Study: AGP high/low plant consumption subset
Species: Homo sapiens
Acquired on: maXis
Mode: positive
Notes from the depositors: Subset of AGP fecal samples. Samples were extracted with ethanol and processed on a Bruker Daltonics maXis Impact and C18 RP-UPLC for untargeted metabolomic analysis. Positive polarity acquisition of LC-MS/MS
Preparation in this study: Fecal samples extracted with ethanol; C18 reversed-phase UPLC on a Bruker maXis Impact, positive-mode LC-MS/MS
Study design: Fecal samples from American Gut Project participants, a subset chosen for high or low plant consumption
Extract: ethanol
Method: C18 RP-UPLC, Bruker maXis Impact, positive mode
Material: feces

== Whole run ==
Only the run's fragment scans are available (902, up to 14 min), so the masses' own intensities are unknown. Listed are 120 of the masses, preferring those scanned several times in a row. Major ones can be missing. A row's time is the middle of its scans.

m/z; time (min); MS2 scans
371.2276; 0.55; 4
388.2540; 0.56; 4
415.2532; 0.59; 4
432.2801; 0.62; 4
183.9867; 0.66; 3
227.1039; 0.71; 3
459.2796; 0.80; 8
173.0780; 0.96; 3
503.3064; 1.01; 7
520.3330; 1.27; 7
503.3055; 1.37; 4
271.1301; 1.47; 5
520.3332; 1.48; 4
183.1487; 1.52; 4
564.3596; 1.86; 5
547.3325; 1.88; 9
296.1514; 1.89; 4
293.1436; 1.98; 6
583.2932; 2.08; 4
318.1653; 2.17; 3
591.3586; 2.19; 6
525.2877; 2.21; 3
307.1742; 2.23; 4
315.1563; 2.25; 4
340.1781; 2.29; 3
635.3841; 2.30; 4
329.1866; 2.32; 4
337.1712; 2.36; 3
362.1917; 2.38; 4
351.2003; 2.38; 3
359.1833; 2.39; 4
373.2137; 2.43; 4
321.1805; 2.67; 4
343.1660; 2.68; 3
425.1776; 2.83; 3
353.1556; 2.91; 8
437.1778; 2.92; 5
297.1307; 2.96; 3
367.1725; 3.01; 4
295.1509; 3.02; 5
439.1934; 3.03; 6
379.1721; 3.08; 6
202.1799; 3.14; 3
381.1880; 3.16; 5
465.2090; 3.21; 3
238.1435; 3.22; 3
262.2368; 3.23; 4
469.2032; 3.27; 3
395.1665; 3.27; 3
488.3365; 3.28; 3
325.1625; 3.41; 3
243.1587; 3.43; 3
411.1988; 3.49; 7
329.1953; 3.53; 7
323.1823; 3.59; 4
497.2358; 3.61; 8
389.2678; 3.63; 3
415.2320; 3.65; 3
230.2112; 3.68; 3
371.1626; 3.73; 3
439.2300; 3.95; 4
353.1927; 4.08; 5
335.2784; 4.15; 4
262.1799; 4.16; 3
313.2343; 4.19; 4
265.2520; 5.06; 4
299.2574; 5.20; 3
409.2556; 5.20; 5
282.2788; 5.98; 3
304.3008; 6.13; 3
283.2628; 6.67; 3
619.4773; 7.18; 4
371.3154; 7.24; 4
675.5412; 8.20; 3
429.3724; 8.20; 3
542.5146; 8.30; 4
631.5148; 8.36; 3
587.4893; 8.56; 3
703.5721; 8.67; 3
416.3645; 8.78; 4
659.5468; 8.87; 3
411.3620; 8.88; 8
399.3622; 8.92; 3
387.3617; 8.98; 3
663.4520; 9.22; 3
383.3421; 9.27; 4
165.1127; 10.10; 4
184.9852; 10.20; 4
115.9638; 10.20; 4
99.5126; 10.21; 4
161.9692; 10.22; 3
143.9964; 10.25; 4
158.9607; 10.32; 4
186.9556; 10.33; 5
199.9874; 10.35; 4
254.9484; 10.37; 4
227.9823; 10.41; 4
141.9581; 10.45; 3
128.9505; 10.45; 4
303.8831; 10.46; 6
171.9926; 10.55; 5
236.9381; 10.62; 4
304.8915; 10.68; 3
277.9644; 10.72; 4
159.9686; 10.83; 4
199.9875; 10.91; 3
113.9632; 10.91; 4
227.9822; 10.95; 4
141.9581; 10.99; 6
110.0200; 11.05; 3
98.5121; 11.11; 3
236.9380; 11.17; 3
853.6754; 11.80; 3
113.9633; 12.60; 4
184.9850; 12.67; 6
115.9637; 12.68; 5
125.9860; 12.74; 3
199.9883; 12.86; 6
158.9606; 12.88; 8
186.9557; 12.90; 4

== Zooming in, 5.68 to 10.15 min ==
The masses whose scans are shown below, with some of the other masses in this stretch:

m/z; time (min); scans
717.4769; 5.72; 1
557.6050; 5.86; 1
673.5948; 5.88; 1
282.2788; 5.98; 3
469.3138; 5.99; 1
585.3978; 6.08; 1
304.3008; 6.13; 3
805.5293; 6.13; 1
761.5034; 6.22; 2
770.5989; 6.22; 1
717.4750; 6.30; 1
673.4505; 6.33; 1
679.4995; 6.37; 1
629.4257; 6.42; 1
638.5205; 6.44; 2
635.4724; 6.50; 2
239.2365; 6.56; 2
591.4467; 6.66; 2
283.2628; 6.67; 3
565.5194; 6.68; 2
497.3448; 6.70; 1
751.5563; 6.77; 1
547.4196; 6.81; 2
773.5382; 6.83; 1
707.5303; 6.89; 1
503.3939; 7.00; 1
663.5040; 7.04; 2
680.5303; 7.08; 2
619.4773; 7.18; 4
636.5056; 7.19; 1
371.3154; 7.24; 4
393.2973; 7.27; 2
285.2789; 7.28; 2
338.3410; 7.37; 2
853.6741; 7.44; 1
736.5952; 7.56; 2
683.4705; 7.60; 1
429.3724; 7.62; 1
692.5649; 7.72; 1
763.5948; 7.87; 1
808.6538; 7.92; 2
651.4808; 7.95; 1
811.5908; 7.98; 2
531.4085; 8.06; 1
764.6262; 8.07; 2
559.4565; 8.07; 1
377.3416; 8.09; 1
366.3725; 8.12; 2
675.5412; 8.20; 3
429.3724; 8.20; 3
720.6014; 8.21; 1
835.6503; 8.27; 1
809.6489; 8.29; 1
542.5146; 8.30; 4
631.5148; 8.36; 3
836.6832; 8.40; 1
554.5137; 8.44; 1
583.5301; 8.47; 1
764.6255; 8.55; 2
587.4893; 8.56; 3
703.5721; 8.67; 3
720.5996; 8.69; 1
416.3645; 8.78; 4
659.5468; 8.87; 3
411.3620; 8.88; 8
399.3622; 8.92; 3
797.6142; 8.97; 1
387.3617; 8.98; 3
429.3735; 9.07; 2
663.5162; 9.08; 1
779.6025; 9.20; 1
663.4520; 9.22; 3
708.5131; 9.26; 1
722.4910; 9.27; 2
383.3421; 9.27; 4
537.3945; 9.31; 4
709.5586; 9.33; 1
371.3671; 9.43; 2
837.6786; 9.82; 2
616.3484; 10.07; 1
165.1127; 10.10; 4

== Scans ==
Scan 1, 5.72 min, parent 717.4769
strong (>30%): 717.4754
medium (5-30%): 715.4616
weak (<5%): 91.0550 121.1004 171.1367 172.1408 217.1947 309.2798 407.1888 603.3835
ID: Small ions: 121.1004 C9H13+.

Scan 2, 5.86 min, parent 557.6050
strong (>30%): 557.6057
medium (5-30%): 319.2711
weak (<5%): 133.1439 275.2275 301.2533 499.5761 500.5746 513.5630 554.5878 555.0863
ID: Small ions: 133.1439 C5H17N4+.

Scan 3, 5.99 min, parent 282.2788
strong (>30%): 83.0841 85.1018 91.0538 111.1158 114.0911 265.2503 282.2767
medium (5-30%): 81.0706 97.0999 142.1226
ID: The ion is C18H36NO+.

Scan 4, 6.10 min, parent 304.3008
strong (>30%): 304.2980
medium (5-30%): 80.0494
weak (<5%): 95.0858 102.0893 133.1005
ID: The ion is C21H38N+.

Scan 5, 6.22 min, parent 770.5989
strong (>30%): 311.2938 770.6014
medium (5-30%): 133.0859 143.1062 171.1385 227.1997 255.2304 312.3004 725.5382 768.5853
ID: Neutral losses: C2H7N to 725.5382. Small ions: 143.1062 C8H15O2+, 133.0859 C6H13O3+.

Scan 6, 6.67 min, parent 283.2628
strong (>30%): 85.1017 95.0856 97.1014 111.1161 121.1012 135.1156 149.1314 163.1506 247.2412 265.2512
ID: The ion is C18H35O2+. Possibly formed in the source.

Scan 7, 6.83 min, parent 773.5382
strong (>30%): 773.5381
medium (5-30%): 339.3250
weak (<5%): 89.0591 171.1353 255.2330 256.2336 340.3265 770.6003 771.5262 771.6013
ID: Best ion formula, uncertain: C40H78NaO12+. This ion alone may not settle the call.

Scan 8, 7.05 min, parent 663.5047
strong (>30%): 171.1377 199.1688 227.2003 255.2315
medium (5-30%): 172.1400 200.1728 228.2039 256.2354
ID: The ion is C36H71O10+. This ion alone may not settle the call.

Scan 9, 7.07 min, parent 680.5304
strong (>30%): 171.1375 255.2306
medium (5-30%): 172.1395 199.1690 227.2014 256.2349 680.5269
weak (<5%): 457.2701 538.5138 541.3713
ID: C36H74NO10+; most likely C36H70O10 as [M+NH4]+. No structure assigned.
Possible structures for C36H70O10 [M+NH4]+ (probability):
CCCCCCCCCCCCCC(=O)OCCOCCOCCOCCOCCOCCOCCOC(=O)CCCCCCC (in silico), p=0.20
none of these, p=0.80

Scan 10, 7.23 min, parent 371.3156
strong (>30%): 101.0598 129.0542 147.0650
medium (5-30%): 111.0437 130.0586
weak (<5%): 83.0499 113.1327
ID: Assigned product ions: 147.0650 C6H11O4+, 129.0542 C6H9O3+, 101.0598 C5H9O2+. [M+H]+ of C22H42O4. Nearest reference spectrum Di(2-ethylhexyl) adipate, CCCCC(CC)COC(=O)CCCCC(=O)OCC(CC)CCCC; the fit is partial, so an isomer is as likely.

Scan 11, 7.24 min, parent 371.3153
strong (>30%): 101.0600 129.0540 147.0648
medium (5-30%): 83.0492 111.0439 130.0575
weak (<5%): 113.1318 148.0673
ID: Peaks explained: 147.0648 C6H11O4+, 129.0540 C6H9O3+, 101.0600 C5H9O2+. C22H42O4, [M+H]+: Di(2-ethylhexyl) adipate or an isomer (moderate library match). CCCCC(CC)COC(=O)CCCCC(=O)OCC(CC)CCCC

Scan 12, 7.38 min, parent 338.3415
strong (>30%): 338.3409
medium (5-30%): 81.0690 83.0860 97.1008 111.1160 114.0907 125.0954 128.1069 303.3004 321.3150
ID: Fragment formulas: 321.3150 C22H41O+, 128.1069 C7H14NO+, 114.0907 C6H12NO+, 97.1008 C7H13+, 83.0860 C6H11+, 81.0690 C6H9+. C22H44NO+; most likely C22H43NO as [M+H]+. No structure assigned. Class: Fatty Acyls.

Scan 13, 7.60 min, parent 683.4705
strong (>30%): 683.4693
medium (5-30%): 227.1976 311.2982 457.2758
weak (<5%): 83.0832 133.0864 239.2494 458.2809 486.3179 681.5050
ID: No annotation.

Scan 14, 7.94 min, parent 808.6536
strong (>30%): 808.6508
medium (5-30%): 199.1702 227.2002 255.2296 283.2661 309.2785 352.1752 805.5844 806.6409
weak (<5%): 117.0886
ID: Unassigned.

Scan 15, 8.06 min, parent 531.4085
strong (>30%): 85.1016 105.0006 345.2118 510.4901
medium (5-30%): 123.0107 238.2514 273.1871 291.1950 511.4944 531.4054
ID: [M+H]+ of C30H58O5S; probably CCCCCCCCCCCCOC(=O)CCSCCC(=O)OCCCCCCC(O)CCCCC or a near isomer.

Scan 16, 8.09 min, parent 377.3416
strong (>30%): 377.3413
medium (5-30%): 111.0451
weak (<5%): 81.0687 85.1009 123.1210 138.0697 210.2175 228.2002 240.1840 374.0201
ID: Small ions: 85.1009 C6H13+, 81.0687 C6H9+.

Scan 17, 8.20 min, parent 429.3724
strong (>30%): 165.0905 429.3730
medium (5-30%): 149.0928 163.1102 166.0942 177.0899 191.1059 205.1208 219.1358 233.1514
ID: The ion is C29H49O2+. Class: Prenol lipids.

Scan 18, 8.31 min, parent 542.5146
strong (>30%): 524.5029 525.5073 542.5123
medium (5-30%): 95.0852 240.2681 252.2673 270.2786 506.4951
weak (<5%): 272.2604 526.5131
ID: Assigned product ions: 524.5029 C33H66NO3+, 270.2786 C17H36NO+, 252.2673 C17H34N+, 240.2681 C16H34N+. C33H68NO4+; most likely C33H67NO4 as [M+H]+. No structure assigned.

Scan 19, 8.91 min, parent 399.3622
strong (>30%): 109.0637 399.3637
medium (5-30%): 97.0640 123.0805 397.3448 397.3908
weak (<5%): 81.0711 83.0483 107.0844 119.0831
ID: Formula candidates: C28H47O+ 0.93. Assuming C28H47O+: fragment formulas: 123.0805 C8H11O+, 109.0637 C7H9O+, 107.0844 C8H11+, 97.0640 C6H9O+, 83.0483 C5H7O+.

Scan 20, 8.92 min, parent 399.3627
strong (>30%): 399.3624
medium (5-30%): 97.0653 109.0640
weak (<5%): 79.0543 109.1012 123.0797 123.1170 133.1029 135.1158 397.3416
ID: The ion is C28H47O+. Class: Steroids and steroid derivatives. This scan alone may not settle the call.
Possible structures for C28H46O [M+H]+ (probability):
CCC(C)CCCC(C)C1CCC2C3CCC4=CC(=O)CCC4(C)C3CCC12C, p=0.18
campest-4-en-3-one, CC(C)C(C)CCC(C)C1CCC2C3CCC4=CC(=O)CCC4(C)C3CCC12C, p=0.09
Brassicasterol, CC(C)C(C)C=CC(C)C1CCC2C3CC=C4CC(O)CCC4(C)C3CCC12C, p=0.07
CC(C)CCCC(C)C1CCC2C3C(C)CC4=CC(=O)CCC4(C)C3CCC12C, p=0.06
none of these, p=0.60

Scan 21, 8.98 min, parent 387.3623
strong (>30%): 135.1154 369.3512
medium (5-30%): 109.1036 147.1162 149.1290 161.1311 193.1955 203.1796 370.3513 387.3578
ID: The ion is C27H47O+.

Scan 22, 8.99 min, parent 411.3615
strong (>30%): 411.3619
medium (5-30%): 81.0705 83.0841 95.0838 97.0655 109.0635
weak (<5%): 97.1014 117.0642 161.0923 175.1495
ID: Best ion formula, uncertain: C29H47O+.

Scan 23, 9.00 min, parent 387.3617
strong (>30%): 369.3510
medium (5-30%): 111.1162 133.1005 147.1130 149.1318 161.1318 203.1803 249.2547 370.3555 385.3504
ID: The ion is C27H47O+. This scan alone may not settle the call.
Possible structures for C27H46O [M+H]+ (probability):
5alpha-cholest-7-en-3beta-ol, CC(C)CCCC(C)C1CCC2C3=CCC4CC(O)CCC4(C)C3CCC21C, p=0.08
Cholestan-3-One, CC(C)CCCC(C)C1CCC2C3CCC4CC(=O)CCC4(C)C3CCC12C, p=0.08
CC(C)CCCC(C)C1CCC2C3C(CCC12C)C1(C)CCCC(O)C12CC32, p=0.06
Cholesterol, CC(C)CCCC(C)C1CCC2C3CC=C4CC(O)CCC4(C)C3CCC12C, p=0.04
CC(C)CCCC(C)C1CCC2C3C(=O)CC4CCCCC4(C)C3CCC12C, p=0.04
none of these, p=0.70

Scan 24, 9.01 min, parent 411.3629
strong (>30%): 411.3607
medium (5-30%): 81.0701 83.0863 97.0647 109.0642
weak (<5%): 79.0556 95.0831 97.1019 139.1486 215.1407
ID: The ion is C29H47O+. This scan alone may not settle the call.

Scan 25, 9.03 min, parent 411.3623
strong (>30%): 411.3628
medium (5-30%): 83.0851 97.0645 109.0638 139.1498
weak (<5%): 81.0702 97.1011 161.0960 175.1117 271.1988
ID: Peaks explained: 175.1117 C12H15O+, 161.0960 C11H13O+, 109.0638 C7H9O+, 97.0645 C6H9O+, 83.0851 C6H11+, 81.0702 C6H9+. C29H47O+; most likely C29H46O as [M+H]+. No structure assigned. Class: Steroids and steroid derivatives.
Possible structures for C29H46O [M+H]+ (probability):
Stigmasta-4,22-dien-3-one, CCC(C=CC(C)C1CCC2C3CCC4=CC(=O)CCC4(C)C3CCC12C)C(C)C, p=0.49
C=C(C)C(C)(C)CCC(C)C1CCC2C3CCC4=CC(=O)CCC4(C)C3CCC12C, p=0.04
CCC(=CCC(C)C)C(C)C1CCC2C3CCC4=CC(=O)CCC4(C)C3CCC12C, p=0.04
none of these, p=0.43

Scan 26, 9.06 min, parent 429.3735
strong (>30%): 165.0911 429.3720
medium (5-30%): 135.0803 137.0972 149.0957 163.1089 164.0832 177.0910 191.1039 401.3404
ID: Fragment formulas: 177.0910 C11H13O2+, 165.0911 C10H13O2+, 135.0803 C9H11O+. The ion is C29H49O2+.

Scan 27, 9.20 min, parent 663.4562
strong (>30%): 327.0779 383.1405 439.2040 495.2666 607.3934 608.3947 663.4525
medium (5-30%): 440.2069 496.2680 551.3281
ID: Fragments: 551.3281 C34H48O4P+, 383.1405 C22H24O4P+. The ion is C42H64O4P+.

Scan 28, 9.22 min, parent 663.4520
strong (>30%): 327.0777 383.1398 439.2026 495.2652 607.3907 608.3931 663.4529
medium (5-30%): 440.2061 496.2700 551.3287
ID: Fragments: 607.3907 C38H56O4P+, 495.2652 C30H40O4P+, 439.2026 C26H32O4P+, 383.1398 C22H24O4P+. [M+H]+ of Tris(2,4-di-tert-butylphenyl)phosphate (C42H63O4P); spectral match. CC(C)(C)c1ccc(OP(=O)(Oc2ccc(C(C)(C)C)cc2C(C)(C)C)Oc2ccc(C(C)(C)C)cc2C(C)(C)C)c(C(C)(C)C)c1 A positional isomer or stereoisomer could give the same spectrum.

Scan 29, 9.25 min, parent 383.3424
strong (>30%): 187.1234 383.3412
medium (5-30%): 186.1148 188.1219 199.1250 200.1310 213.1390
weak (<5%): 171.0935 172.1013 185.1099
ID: Best ion formula, uncertain: C26H43N2+. This scan alone may not settle the call.

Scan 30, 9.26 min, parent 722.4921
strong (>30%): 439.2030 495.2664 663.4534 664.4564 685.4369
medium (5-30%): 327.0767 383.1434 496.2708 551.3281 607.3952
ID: Best ion formula, uncertain: C44H69NO5P+.

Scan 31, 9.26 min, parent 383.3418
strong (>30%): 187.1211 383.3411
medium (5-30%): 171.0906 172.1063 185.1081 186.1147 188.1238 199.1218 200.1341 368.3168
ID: Best ion formula, uncertain: C26H43N2+.

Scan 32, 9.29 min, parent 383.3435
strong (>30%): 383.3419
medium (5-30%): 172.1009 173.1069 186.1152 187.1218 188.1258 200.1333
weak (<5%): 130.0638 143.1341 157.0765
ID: Best ion formula, uncertain: C26H43N2+. This scan alone may not settle the call.

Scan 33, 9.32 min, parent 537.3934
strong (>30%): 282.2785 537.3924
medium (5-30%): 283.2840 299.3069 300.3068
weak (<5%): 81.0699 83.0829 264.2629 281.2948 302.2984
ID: Best ion formula, uncertain: C35H53O4+. This scan alone may not settle the call.

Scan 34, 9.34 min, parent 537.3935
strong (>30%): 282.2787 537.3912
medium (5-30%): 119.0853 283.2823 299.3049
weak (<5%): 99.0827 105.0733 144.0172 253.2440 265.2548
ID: Best ion formula, uncertain: C35H53O4+. This scan alone may not settle the call.

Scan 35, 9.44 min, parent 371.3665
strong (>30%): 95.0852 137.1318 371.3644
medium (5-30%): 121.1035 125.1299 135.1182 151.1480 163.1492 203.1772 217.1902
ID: The ion is C27H47+. This scan alone may not settle the call.

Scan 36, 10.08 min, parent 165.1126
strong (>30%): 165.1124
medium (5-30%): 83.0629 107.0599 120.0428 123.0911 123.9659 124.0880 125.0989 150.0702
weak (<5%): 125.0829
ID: Best ion formula, uncertain: C8H13N4+. This scan alone may not settle the call.

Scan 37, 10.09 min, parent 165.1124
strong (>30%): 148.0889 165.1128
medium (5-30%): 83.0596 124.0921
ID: Best ion formula, uncertain: C7H17O4+.

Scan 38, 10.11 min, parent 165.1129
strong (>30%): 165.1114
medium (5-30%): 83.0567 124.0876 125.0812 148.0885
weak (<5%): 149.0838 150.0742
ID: The ion is C8H13N4+. This scan alone may not settle the call.

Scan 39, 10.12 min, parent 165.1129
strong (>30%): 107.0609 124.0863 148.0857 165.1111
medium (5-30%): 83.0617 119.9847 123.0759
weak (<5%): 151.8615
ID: Neutral losses: NH3 to 148.0857. Small ions: 148.0857 C8H10N3+, 124.0863 C6H10N3+.

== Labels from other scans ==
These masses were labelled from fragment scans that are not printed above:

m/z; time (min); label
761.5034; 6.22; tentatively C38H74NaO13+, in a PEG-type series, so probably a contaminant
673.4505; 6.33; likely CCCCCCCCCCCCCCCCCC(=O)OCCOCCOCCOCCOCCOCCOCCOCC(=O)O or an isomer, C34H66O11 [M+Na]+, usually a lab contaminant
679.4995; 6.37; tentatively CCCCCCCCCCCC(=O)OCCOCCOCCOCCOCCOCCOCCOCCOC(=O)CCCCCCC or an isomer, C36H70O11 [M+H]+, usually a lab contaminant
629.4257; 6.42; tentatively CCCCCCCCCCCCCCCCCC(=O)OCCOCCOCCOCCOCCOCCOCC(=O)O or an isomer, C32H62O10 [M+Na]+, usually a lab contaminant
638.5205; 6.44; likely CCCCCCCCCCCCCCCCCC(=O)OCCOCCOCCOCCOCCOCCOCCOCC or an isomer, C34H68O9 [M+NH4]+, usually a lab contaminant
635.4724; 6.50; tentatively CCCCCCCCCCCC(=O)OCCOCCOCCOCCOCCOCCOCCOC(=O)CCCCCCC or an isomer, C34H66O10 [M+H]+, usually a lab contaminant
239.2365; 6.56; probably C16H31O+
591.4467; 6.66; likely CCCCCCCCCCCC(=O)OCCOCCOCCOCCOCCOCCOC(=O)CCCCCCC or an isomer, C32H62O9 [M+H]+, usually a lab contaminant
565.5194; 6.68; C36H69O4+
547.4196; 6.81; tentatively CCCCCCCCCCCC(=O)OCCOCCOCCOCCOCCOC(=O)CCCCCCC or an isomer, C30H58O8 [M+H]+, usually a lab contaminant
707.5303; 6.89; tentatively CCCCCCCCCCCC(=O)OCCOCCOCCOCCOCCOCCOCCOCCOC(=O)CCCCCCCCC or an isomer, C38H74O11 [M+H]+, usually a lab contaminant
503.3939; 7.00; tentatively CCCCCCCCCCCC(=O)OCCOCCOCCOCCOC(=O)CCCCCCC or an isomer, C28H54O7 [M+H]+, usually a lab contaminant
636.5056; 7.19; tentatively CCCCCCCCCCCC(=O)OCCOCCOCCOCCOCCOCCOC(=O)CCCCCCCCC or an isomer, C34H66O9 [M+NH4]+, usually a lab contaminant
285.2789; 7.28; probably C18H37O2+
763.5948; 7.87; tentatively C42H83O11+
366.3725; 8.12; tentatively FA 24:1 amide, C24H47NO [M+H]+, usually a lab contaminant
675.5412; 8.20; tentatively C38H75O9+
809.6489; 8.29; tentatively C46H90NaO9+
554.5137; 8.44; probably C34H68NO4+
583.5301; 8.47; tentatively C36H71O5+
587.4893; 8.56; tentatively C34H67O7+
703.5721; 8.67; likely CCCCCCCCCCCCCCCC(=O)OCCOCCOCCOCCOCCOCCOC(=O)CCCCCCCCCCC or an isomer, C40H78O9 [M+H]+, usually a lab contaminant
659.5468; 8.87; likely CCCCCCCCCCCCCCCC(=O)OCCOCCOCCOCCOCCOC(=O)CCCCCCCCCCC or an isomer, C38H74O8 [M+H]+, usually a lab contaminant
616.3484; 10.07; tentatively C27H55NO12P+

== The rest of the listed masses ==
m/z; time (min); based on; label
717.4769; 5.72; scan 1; unknown
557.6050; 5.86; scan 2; unknown
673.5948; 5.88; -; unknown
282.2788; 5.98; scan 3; C18H36NO+
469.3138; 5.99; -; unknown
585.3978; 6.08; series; likely a PEG-type polymer or detergent, one of a series 44.026 Da apart in neutral mass
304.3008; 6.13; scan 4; C21H38N+
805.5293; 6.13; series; likely a PEG-type polymer or detergent, one of a series 44.026 Da apart in neutral mass
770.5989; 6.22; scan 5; unknown
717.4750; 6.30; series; likely a PEG-type polymer or detergent, one of a series 44.026 Da apart in neutral mass
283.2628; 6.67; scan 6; C18H35O2+
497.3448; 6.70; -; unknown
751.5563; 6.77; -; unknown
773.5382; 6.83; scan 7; tentatively C40H78NaO12+
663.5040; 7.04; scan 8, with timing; probably [M+H]+ of the molecule that gives 680.5303 (C36H70O10)
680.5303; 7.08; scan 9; probably C36H70O10 [M+NH4]+
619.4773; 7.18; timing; probably [M+H]+ of the molecule that gives 636.5056 (C34H66O9), usually a lab contaminant
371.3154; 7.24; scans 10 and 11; tentatively Di(2-ethylhexyl) adipate or an isomer, C22H42O4 [M+H]+, usually a lab contaminant
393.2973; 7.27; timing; probably [M+Na]+ of the molecule that gives 371.3154 (tentatively Di(2-ethylhexyl) adipate or an isomer), usually a lab contaminant
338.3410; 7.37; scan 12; probably C22H43NO [M+H]+
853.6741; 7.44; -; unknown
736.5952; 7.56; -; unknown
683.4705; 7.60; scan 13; unknown
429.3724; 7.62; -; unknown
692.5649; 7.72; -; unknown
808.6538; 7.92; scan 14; unknown
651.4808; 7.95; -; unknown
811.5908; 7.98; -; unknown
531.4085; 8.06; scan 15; likely CCCCCCCCCCCCOC(=O)CCSCCC(=O)OCCCCCCC(O)CCCCC or an isomer, C30H58O5S [M+H]+, usually a lab contaminant
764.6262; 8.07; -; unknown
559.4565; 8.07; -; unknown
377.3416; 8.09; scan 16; unknown
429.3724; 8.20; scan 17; C29H49O2+
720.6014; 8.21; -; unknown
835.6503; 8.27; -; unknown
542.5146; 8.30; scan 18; probably C33H67NO4 [M+H]+
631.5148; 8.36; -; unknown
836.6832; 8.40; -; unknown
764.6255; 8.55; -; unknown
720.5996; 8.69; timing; probably [M+NH4]+ of the molecule that gives 703.5721 (C40H78O9), usually a lab contaminant
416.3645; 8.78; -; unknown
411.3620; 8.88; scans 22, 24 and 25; probably C29H46O [M+H]+
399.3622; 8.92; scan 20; probably C28H47O+
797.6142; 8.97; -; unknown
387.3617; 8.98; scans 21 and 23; C27H47O+
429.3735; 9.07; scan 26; C29H49O2+
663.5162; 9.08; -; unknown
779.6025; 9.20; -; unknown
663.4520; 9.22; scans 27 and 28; putatively Tris(2,4-di-tert-butylphenyl)phosphate, C42H63O4P [M+H]+, usually a lab contaminant
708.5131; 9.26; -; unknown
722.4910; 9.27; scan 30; tentatively C44H69NO5P+
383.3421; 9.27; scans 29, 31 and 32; tentatively C26H43N2+
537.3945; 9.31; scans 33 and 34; tentatively C35H53O4+
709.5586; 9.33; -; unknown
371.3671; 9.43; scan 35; probably C27H47+
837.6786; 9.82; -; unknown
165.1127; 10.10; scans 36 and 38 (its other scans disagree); tentatively C8H13N4+

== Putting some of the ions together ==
- At 7.08 min, 2 masses probably come from one molecule, C36H70O10: 680.5303 [M+NH4]+ and 663.5040 [M+H]+.
- At 7.19 min, 2 masses probably come from one molecule, tentatively CCCCCCCCCCCC(=O)OCCOCCOCCOCCOCCOCCOC(=O)CCCCCCCCC or an isomer (C34H66O9), usually a lab contaminant: 636.5056 [M+NH4]+ and 619.4773 [M+H]+.
- At 7.24 min, 2 masses probably come from one molecule, tentatively Di(2-ethylhexyl) adipate or an isomer (C22H42O4), usually a lab contaminant: 371.3154 [M+H]+ and 393.2973 [M+Na]+.
- At 8.67 min, 2 masses probably come from one molecule, likely CCCCCCCCCCCCCCCC(=O)OCCOCCOCCOCCOCCOCCOC(=O)CCCCCCCCCCC or an isomer (C40H78O9), usually a lab contaminant: 703.5721 [M+H]+ and 720.5996 [M+NH4]+.